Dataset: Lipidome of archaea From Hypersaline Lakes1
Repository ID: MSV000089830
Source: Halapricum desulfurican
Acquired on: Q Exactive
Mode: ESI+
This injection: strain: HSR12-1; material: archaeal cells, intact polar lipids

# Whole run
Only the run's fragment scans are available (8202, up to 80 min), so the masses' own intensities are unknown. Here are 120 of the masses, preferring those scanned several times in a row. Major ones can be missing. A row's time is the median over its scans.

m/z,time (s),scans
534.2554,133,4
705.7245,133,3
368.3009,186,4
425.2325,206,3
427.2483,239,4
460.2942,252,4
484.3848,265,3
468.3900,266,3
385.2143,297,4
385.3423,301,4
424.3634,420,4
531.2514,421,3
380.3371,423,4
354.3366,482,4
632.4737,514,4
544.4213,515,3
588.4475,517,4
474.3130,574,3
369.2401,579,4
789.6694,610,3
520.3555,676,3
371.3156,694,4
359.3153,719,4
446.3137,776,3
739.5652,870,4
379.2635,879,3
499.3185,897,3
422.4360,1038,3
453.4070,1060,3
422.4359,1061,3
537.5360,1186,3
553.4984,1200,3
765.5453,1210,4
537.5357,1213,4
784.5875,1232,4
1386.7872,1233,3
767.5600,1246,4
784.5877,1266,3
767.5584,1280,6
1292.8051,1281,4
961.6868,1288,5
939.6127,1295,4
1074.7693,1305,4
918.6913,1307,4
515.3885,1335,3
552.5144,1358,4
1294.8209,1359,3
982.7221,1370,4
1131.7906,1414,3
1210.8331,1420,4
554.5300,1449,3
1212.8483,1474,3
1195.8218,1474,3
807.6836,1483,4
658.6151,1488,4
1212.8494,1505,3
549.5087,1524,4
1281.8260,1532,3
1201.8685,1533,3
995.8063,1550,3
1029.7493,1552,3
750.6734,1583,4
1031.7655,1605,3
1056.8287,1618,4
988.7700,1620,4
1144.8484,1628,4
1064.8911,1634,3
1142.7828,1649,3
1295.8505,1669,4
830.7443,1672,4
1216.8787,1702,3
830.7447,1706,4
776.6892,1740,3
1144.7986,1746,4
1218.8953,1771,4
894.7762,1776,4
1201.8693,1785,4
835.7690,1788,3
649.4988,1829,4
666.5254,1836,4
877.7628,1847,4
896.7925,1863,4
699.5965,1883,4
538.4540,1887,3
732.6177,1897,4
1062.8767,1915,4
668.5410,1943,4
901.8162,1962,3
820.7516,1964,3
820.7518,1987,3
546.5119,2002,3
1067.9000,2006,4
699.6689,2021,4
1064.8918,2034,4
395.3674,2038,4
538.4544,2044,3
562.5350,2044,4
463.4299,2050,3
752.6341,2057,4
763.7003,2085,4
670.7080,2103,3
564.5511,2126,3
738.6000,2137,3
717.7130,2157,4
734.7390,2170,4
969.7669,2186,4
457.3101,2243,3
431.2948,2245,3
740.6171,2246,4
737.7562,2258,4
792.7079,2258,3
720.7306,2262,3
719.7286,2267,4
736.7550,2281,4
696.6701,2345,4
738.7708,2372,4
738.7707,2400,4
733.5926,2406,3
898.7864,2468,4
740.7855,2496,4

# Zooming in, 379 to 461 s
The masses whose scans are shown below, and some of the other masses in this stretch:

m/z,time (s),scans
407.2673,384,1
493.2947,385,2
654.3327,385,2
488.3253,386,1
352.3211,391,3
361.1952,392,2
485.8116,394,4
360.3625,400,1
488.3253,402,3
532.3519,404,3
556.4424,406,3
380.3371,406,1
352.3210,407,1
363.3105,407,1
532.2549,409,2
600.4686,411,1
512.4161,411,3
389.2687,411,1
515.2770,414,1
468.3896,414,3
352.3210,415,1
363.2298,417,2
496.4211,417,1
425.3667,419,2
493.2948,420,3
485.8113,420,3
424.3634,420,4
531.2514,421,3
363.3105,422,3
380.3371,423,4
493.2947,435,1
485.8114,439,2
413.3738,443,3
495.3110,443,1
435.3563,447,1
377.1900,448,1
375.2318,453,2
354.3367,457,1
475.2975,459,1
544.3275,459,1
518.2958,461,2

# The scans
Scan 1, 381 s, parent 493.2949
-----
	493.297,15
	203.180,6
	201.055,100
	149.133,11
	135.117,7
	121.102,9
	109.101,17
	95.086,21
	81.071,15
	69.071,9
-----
Fragments with one fitting formula: 149.133 C11H17+, 135.117 C10H15+, 121.102 C9H13+, 109.101 C8H13+, 95.086 C7H11+, 81.071 C6H9+. Tentative formulas, best first: C23H45N2O7S+, score 0.08. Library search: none.

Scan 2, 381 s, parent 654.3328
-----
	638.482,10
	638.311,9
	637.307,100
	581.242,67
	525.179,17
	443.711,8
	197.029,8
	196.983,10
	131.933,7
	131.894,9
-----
Best ion formula, uncertain: C33H54NO8P2+.
Annotated peaks:
  637.307 = C33H51O8P2+ (loss of NH3)
Possible structures for C33H50O8P2 [M+NH4]+ (probability):
  CC(C)(C)c1ccc(OP2(=O)OCC3(CO2)COP(=O)(Oc2ccc(C(C)(C)C)cc2C(C)(C)C)OC3)c(C(C)(C)C)c1, p=0.38
  other, p=0.62

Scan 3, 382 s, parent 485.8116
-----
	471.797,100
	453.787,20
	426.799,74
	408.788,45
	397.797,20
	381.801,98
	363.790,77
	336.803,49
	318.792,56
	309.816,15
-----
Likely inorganic or metal-containing ion.

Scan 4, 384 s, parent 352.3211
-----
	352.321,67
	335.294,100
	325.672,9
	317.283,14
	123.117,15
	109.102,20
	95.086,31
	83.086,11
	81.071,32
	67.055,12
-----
Ion formula C22H42NO2+; adduct and structure open.
Annotated peaks:
  352.321 = C22H42NO2+ (precursor)
  123.117 = C9H15+
  109.102 = C8H13+
  95.086 = C7H11+
  83.086 = C6H11+
  81.071 = C6H9+
  67.055 = C5H7+

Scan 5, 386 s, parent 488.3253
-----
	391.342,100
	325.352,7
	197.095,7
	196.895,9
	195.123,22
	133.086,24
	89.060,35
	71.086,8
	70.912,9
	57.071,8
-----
Ion formula C22H50NO8S+; adduct and structure open.

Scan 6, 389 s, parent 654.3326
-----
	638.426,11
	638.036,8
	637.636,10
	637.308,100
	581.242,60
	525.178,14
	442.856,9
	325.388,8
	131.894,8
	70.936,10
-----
[M+NH4]+ of C33H50O8P2; best candidate, uncertain: CC(C)(C)c1ccc(OP2(=O)OCC3(CO2)COP(=O)(Oc2ccc(C(C)(C)C)cc2C(C)(C)C)OC3)c(C(C)(C)C)c1. This scan alone may not settle the call.
Annotated peaks:
  637.308 = C33H51O8P2+ (loss of NH3)
Possible structures for C33H50O8P2 [M+NH4]+ (probability):
  CC(C)(C)c1ccc(OP2(=O)OCC3(CO2)COP(=O)(Oc2ccc(C(C)(C)C)cc2C(C)(C)C)OC3)c(C(C)(C)C)c1, p=0.58
  other, p=0.42

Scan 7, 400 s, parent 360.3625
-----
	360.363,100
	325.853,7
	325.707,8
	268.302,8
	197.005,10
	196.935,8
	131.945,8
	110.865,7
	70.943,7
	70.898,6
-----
Best ion formula, uncertain: C25H46N+.

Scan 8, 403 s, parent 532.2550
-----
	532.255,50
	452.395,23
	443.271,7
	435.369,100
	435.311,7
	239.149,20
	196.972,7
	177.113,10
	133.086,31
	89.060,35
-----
Fragments with one fitting formula: 133.086 C6H13O3+, 89.060 C4H9O2+. No formula scored well. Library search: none.

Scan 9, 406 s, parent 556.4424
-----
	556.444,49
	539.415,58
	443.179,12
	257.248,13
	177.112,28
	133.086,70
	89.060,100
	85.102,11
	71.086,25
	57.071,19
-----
Tentatively Octaethylene glycol monododecyl ether, CCCCCCCCCCCCOCCOCCOCCOCCOCCOCCOCCOCCO or a related isomer (C28H58O9, [M+NH4]+). Class: Organooxygen compounds.
Annotated peaks:
  556.444 = C28H62NO9+ (precursor)
  177.112 = C8H17O4+
  133.086 = C6H13O3+
  89.060 = C4H9O2+
  85.102 = C6H13+
  71.086 = C5H11+
  57.071 = C4H9+

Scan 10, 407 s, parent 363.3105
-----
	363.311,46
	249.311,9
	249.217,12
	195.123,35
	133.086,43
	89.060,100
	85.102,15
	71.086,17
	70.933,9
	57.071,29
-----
Likely 3,6,9,12-Tetraoxatetracosan-1-ol, CCCCCCCCCCCCOCCOCCOCCOCCO or a close isomer (C20H42O5, [M+H]+).
Annotated peaks:
  363.311 = C20H43O5+ (precursor)
  195.123 = C8H19O5+ (loss of C12H24)
  85.102 = C6H13+
  71.086 = C5H11+
  57.071 = C4H9+

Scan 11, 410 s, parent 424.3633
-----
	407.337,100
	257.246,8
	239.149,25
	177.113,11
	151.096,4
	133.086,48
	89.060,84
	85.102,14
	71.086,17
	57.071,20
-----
Ion formula C22H50NO6+; adduct and structure open. Class: Organooxygen compounds.
Annotated peaks:
  151.096 = C6H15O4+
  85.102 = C6H13+
  71.086 = C5H11+
  57.071 = C4H9+

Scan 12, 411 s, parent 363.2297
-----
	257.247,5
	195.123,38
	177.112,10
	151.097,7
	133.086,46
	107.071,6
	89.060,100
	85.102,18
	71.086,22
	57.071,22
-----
Fragments with one fitting formula: 133.086 C6H13O3+, 107.071 C4H11O3+, 89.060 C4H9O2+, 85.102 C6H13+, 71.086 C5H11+. No formula scored well. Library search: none.

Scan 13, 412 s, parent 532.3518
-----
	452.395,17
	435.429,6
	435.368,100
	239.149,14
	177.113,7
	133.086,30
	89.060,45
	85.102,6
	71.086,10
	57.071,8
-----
Ion formula C24H54NO9S+; adduct and structure open.

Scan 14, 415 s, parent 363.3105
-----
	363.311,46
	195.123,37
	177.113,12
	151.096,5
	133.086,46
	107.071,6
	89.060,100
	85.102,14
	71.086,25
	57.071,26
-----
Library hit: 3,6,9,12-Tetraoxatetracosan-1-ol; C20H42O5; [M+H]+; CCCCCCCCCCCCOCCOCCOCCOCCO. The spectrum does not place double bonds or branches.
Annotated peaks:
  363.311 = C20H43O5+ (precursor)
  195.123 = C8H19O5+ (loss of C12H24)
  151.096 = C6H15O4+
  107.071 = C4H11O3+
  85.102 = C6H13+
  71.086 = C5H11+
  57.071 = C4H9+

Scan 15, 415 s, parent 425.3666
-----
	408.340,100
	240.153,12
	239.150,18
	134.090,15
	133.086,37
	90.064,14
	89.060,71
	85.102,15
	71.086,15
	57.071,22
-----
Best ion formula, uncertain: C22H50NO6+. Class: Organooxygen compounds. The selected precursor is its M+1 isotope peak.

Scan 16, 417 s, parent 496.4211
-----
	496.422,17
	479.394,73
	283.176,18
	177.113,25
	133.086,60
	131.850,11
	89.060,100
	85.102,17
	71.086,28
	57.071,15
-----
Tentatively 3,6,9,12,15,18-Hexaoxadotriacontan-1-ol, CCCCCCCCCCCCCCOCCOCCOCCOCCOCCOCCO or a related isomer (C26H54O7, [M+NH4]+). Class: Organooxygen compounds.
Annotated peaks:
  496.422 = C26H58NO7+ (precursor)
  283.176 = C12H27O7+
  85.102 = C6H13+
  71.086 = C5H11+
  57.071 = C4H9+
Possible structures for C26H54O7 [M+NH4]+ (probability):
  3,6,9,12,15,18-Hexaoxadotriacontan-1-ol, CCCCCCCCCCCCCCOCCOCCOCCOCCOCCOCCO, p=0.34
  other, p=0.66

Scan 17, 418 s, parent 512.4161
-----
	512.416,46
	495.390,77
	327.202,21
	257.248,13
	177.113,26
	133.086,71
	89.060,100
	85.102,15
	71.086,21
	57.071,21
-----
Tentatively Dodecylheptaglycol, CCCCCCCCCCCCOCCOCCOCCOCCOCCOCCOCCO or a related isomer (C26H54O8, [M+NH4]+).
Annotated peaks:
  512.416 = C26H58NO8+ (precursor)
  327.202 = C14H31O8+ (loss of C12H27N)
  257.248 = C16H33O2+
  177.113 = C8H17O4+
  133.086 = C6H13O3+
  89.060 = C4H9O2+
  85.102 = C6H13+
  71.086 = C5H11+
  57.071 = C4H9+

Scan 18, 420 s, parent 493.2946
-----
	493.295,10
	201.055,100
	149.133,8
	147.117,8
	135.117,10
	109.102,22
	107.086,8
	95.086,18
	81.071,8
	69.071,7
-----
Fragments with one fitting formula: 149.133 C11H17+, 135.117 C10H15+, 109.102 C8H13+, 107.086 C8H11+, 95.086 C7H11+, 81.071 C6H9+, 69.071 C5H9+. Tentative formulas, best first: C23H45N2O7S+, score 0.11. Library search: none.

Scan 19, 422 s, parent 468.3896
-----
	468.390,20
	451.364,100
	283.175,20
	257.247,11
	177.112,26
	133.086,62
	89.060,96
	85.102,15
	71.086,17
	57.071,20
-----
Ion formula C24H54NO7+; adduct and structure open.
Annotated peaks:
  468.390 = C24H54NO7+ (precursor)
  85.102 = C6H13+
  71.086 = C5H11+
  57.071 = C4H9+

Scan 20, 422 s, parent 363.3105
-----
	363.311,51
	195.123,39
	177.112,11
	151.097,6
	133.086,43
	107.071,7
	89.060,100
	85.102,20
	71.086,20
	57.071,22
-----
Putatively 3,6,9,12-Tetraoxatetracosan-1-ol (C20H42O5, [M+H]+): C(CCCCC)CCCCCCOCCOCCOCCOCCO Chain isomers are possible.
Annotated peaks:
  363.311 = C20H43O5+ (precursor)
  195.123 = C8H19O5+ (loss of C12H24)
  151.097 = C6H15O4+
  107.071 = C4H11O3+
  85.102 = C6H13+
  71.086 = C5H11+
  57.071 = C4H9+

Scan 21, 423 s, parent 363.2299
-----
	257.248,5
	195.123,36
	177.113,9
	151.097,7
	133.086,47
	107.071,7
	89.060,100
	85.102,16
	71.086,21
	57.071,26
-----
Fragments with one fitting formula: 133.086 C6H13O3+, 107.071 C4H11O3+, 89.060 C4H9O2+, 85.102 C6H13+, 71.086 C5H11+. No formula scored well. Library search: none.

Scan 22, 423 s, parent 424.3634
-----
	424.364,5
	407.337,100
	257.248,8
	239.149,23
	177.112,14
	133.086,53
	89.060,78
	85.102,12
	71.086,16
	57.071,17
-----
Ion formula C22H50NO6+; adduct and structure open. Class: Organooxygen compounds.
Annotated peaks:
  424.364 = C22H50NO6+ (precursor)
  85.102 = C6H13+
  71.086 = C5H11+
  57.071 = C4H9+

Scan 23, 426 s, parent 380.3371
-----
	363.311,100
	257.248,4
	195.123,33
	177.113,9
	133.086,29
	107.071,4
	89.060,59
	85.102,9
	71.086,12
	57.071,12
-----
Appears at about the same time as scan 14, and the two masses fit one molecule, C20H42O5, as [M+H]+ there and [M+NH4]+ here. The ion is then C20H46NO5+.
Annotated peaks:
  195.123 = C8H19O5+ (loss of C12H27N)
  107.071 = C4H11O3+
  85.102 = C6H13+
  71.086 = C5H11+
  57.071 = C4H9+

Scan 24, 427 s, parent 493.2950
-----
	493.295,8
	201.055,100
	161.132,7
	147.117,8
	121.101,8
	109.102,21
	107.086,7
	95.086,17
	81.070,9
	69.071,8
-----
Fragments with one fitting formula: 121.101 C9H13+, 109.102 C8H13+, 107.086 C8H11+, 95.086 C7H11+, 81.070 C6H9+, 69.071 C5H9+. No formula scored well. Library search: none.

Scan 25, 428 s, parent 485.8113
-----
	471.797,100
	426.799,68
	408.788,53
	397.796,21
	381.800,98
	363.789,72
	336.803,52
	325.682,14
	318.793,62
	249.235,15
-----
Likely inorganic or metal-containing ion.

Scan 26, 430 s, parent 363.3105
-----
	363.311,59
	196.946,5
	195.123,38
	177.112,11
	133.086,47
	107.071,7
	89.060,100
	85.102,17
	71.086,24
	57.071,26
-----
Likely 3,6,9,12-Tetraoxatetracosan-1-ol, CCCCCCCCCCCCOCCOCCOCCOCCO or a close isomer (C20H42O5, [M+H]+). Class: Organooxygen compounds.
Annotated peaks:
  363.311 = C20H43O5+ (precursor)
  195.123 = C8H19O5+ (loss of C12H24)
  107.071 = C4H11O3+
  85.102 = C6H13+
  71.086 = C5H11+
  57.071 = C4H9+

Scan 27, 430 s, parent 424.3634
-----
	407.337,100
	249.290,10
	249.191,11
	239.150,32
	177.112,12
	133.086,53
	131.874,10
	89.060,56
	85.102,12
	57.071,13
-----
Ion formula C22H50NO6+; adduct and structure open.
Annotated peaks:
  239.150 = C10H23O6+ (loss of C12H27N)
  85.102 = C6H13+
  57.071 = C4H9+

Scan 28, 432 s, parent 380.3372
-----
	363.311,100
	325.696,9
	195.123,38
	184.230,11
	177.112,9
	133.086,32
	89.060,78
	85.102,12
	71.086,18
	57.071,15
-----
This mass peaks at the same time as that of scan 14, and together they fit one molecule, C20H42O5, as [M+H]+ there and [M+NH4]+ here. 3,6,9,12-Tetraoxatetracosan-1-ol, CCCCCCCCCCCCOCCOCCOCCOCCO or a close isomer (C20H42O5, [M+NH4]+).
Annotated peaks:
  363.311 = C20H43O5+ (loss of NH3)
  195.123 = C8H19O5+ (loss of C12H27N)
  85.102 = C6H13+
  71.086 = C5H11+
  57.071 = C4H9+
Possible structures for C20H42O5 [M+NH4]+ (probability):
  3,6,9,12-Tetraoxatetracosan-1-ol, CCCCCCCCCCCCOCCOCCOCCOCCO, p=0.37
  2-[2-[2-[2-(9-methylundecoxy)ethoxy]ethoxy]ethoxy]ethanol, CCC(C)CCCCCCCCOCCOCCOCCOCCO, p=0.03
  2-[2-[2-[2-(10-methylundecoxy)ethoxy]ethoxy]ethoxy]ethanol, CC(C)CCCCCCCCCOCCOCCOCCOCCO, p=0.03
  other, p=0.57

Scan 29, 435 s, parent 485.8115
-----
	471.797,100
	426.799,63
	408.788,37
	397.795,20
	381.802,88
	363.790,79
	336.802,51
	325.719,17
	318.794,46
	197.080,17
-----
Likely inorganic or metal-containing ion.

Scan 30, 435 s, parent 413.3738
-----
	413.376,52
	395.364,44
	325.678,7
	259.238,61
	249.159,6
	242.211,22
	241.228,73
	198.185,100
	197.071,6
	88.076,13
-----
C24H49N2O3+; most likely C24H48N2O3 as [M+H]+. No structure assigned.
Annotated peaks:
  413.376 = C24H49N2O3+ (precursor)
  395.364 = C24H47N2O2+ (loss of H2O)
  259.238 = C14H31N2O2+ (loss of C10H18O)
  241.228 = C14H29N2O+ (loss of C10H20O2)
  198.185 = C12H24NO+
  88.076 = C4H10NO+
Possible structures for C24H48N2O3 [M+H]+ (probability):
  CCCCCCCCCC(=O)NCCN(CCO)C(=O)CCCCCCCCC (in silico), p=0.20
  other, p=0.80

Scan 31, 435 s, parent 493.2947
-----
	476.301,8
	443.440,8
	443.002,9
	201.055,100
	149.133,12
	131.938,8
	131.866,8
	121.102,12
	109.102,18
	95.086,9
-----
Fragments with one fitting formula: 121.102 C9H13+, 109.102 C8H13+, 95.086 C7H11+. No formula scored well. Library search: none.

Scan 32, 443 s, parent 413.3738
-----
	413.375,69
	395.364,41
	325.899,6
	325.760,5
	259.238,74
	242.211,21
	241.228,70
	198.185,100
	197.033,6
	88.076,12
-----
C24H49N2O3+; most likely C24H48N2O3 as [M+H]+. No structure assigned.
Annotated peaks:
  413.375 = C24H49N2O3+ (precursor)
  259.238 = C14H31N2O2+ (loss of C10H18O)
  241.228 = C14H29N2O+ (loss of C10H20O2)
  198.185 = C12H24NO+
  88.076 = C4H10NO+
Possible structures for C24H48N2O3 [M+H]+ (probability):
  CCCCCCCCCC(=O)NCCN(CCO)C(=O)CCCCCCCCC (in silico), p=0.20
  other, p=0.80

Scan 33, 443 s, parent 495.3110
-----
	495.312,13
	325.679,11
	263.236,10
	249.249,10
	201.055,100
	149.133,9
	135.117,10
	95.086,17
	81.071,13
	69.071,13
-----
Best ion formula, uncertain: C31H43O5+.
Annotated peaks:
  495.312 = C31H43O5+ (precursor)
  201.055 = C12H9O3+
  149.133 = C11H17+
  135.117 = C10H15+
  95.086 = C7H11+
  81.071 = C6H9+
  69.071 = C5H9+

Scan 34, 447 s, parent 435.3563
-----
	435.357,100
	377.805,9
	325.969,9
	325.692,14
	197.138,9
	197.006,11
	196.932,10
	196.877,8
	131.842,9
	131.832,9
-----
This mass peaks at the same time as that of scan 30, and the two masses fit one molecule, C24H48N2O3, as [M+H]+ there and [M+Na]+ here. That would make the ion C24H48N2NaO3+.

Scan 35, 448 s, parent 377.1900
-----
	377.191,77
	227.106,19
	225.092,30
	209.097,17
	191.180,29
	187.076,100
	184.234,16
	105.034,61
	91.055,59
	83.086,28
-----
Fragments with one fitting formula: 91.055 C7H7+, 83.086 C6H11+. No formula scored well. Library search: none.

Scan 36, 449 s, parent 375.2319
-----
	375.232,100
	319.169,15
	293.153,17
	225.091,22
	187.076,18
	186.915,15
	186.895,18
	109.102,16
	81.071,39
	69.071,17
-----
Best ion formula, uncertain: C26H31O2+.

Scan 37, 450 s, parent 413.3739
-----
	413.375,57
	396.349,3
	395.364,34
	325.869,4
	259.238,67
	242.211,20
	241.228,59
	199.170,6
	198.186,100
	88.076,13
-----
C24H49N2O3+; most likely C24H48N2O3 as [M+H]+. No structure assigned.
Annotated peaks:
  413.375 = C24H49N2O3+ (precursor)
  395.364 = C24H47N2O2+ (loss of H2O)
  241.228 = C14H29N2O+ (loss of C10H20O2)
  199.170 = C12H23O2+
  198.186 = C12H24NO+
  88.076 = C4H10NO+
Possible structures for C24H48N2O3 [M+H]+ (probability):
  CCCCCCCCCC(=O)NCCN(CCO)C(=O)CCCCCCCCC (in silico), p=0.20
  other, p=0.80

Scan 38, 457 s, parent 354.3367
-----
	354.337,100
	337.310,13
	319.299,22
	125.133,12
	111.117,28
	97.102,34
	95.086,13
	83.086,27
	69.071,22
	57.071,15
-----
Ion formula C22H44NO2+; adduct and structure open.
Annotated peaks:
  354.337 = C22H44NO2+ (precursor)
  125.133 = C9H17+
  111.117 = C8H15+
  97.102 = C7H13+
  95.086 = C7H11+
  83.086 = C6H11+
  69.071 = C5H9+
  57.071 = C4H9+

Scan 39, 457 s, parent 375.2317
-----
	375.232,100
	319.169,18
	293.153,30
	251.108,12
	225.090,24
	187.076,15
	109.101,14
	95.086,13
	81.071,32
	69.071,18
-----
Best ion formula, uncertain: C26H31O2+. This scan alone may not settle the call.

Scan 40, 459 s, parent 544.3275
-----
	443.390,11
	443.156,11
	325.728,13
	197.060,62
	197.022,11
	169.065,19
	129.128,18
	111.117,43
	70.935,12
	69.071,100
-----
Best ion formula, uncertain: C31H46NO7+.
Annotated peaks:
  197.060 = C13H9O2+
  169.065 = C12H9O+
  129.128 = C8H17O+
  111.117 = C8H15+
  69.071 = C5H9+

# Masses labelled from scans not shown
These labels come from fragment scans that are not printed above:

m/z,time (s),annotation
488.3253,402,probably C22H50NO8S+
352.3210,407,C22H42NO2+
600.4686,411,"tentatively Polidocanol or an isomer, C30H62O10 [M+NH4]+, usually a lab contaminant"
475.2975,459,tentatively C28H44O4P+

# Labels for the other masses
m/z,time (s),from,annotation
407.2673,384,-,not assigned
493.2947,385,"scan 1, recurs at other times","not assigned (perhaps background, or a peak's tail)"
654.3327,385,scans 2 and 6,"tentatively CC(C)(C)c1ccc(OP2(=O)OCC3(CO2)COP(=O)(Oc2ccc(C(C)(C)C)cc2C(C)(C)C)OC3)c(C(C)(C)C)c1, C33H50O8P2 [M+NH4]+, usually a lab contaminant"
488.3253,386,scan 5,probably C22H50NO8S+
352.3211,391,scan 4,C22H42NO2+
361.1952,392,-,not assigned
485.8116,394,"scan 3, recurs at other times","probably an inorganic or metal-containing ion (perhaps background, or a peak's tail)"
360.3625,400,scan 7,tentatively C25H46N+
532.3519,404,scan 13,probably C24H54NO9S+
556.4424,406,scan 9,"tentatively Octaethylene glycol monododecyl ether or an isomer, C28H58O9 [M+NH4]+, usually a lab contaminant"
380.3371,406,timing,"probably [M+NH4]+ of the molecule that gives 363.3105 (likely 3,6,9,12-Tetraoxatetracosan-1-ol or an isomer), usually a lab contaminant"
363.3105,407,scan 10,"likely 3,6,9,12-Tetraoxatetracosan-1-ol or an isomer, C20H42O5 [M+H]+, usually a lab contaminant"
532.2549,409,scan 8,not assigned
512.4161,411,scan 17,"tentatively Dodecylheptaglycol or an isomer, C26H54O8 [M+NH4]+, usually a lab contaminant"
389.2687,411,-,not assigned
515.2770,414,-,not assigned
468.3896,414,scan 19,"C24H54NO7+, in a PEG-type series, so probably a contaminant"
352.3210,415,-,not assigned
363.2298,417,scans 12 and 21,not assigned
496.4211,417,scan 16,"tentatively 3,6,9,12,15,18-Hexaoxadotriacontan-1-ol or an isomer, C26H54O7 [M+NH4]+, usually a lab contaminant"
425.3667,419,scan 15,perhaps an isotope peak of C22H50NO6+
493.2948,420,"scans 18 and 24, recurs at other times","not assigned (perhaps background, or a peak's tail)"
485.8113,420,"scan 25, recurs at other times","probably an inorganic or metal-containing ion (perhaps background, or a peak's tail)"
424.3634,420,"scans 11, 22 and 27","C22H50NO6+, in a PEG-type series, so probably a contaminant"
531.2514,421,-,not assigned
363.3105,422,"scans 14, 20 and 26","putatively 3,6,9,12-Tetraoxatetracosan-1-ol or an isomer, C20H42O5 [M+H]+, usually a lab contaminant"
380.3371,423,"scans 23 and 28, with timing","probably [M+NH4]+ of the molecule that gives 363.3105 (putatively 3,6,9,12-Tetraoxatetracosan-1-ol or an isomer), usually a lab contaminant"
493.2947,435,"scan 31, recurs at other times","not assigned (perhaps background, or a peak's tail)"
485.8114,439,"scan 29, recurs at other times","probably an inorganic or metal-containing ion (perhaps background, or a peak's tail)"
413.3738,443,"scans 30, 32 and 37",probably C24H48N2O3 [M+H]+
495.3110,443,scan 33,tentatively C31H43O5+
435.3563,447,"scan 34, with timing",probably [M+Na]+ of the molecule that gives 413.3738 (C24H48N2O3)
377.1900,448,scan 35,not assigned
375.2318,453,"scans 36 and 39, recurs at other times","tentatively C26H31O2+ (perhaps background, or a peak's tail)"
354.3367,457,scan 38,C22H44NO2+
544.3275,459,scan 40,tentatively C31H46NO7+
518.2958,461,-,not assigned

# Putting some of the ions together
- At 407 s, 2 masses probably come from one molecule, likely 3,6,9,12-Tetraoxatetracosan-1-ol or an isomer (C20H42O5), usually a lab contaminant: 363.3105 [M+H]+ and 380.3371 [M+NH4]+.
- At 422 s, 2 masses probably come from one molecule, putatively 3,6,9,12-Tetraoxatetracosan-1-ol or an isomer (C20H42O5), usually a lab contaminant: 363.3105 [M+H]+ and 380.3371 [M+NH4]+.
- At 443 s, 2 masses probably come from one molecule, C24H48N2O3: 413.3738 [M+H]+ and 435.3563 [M+Na]+.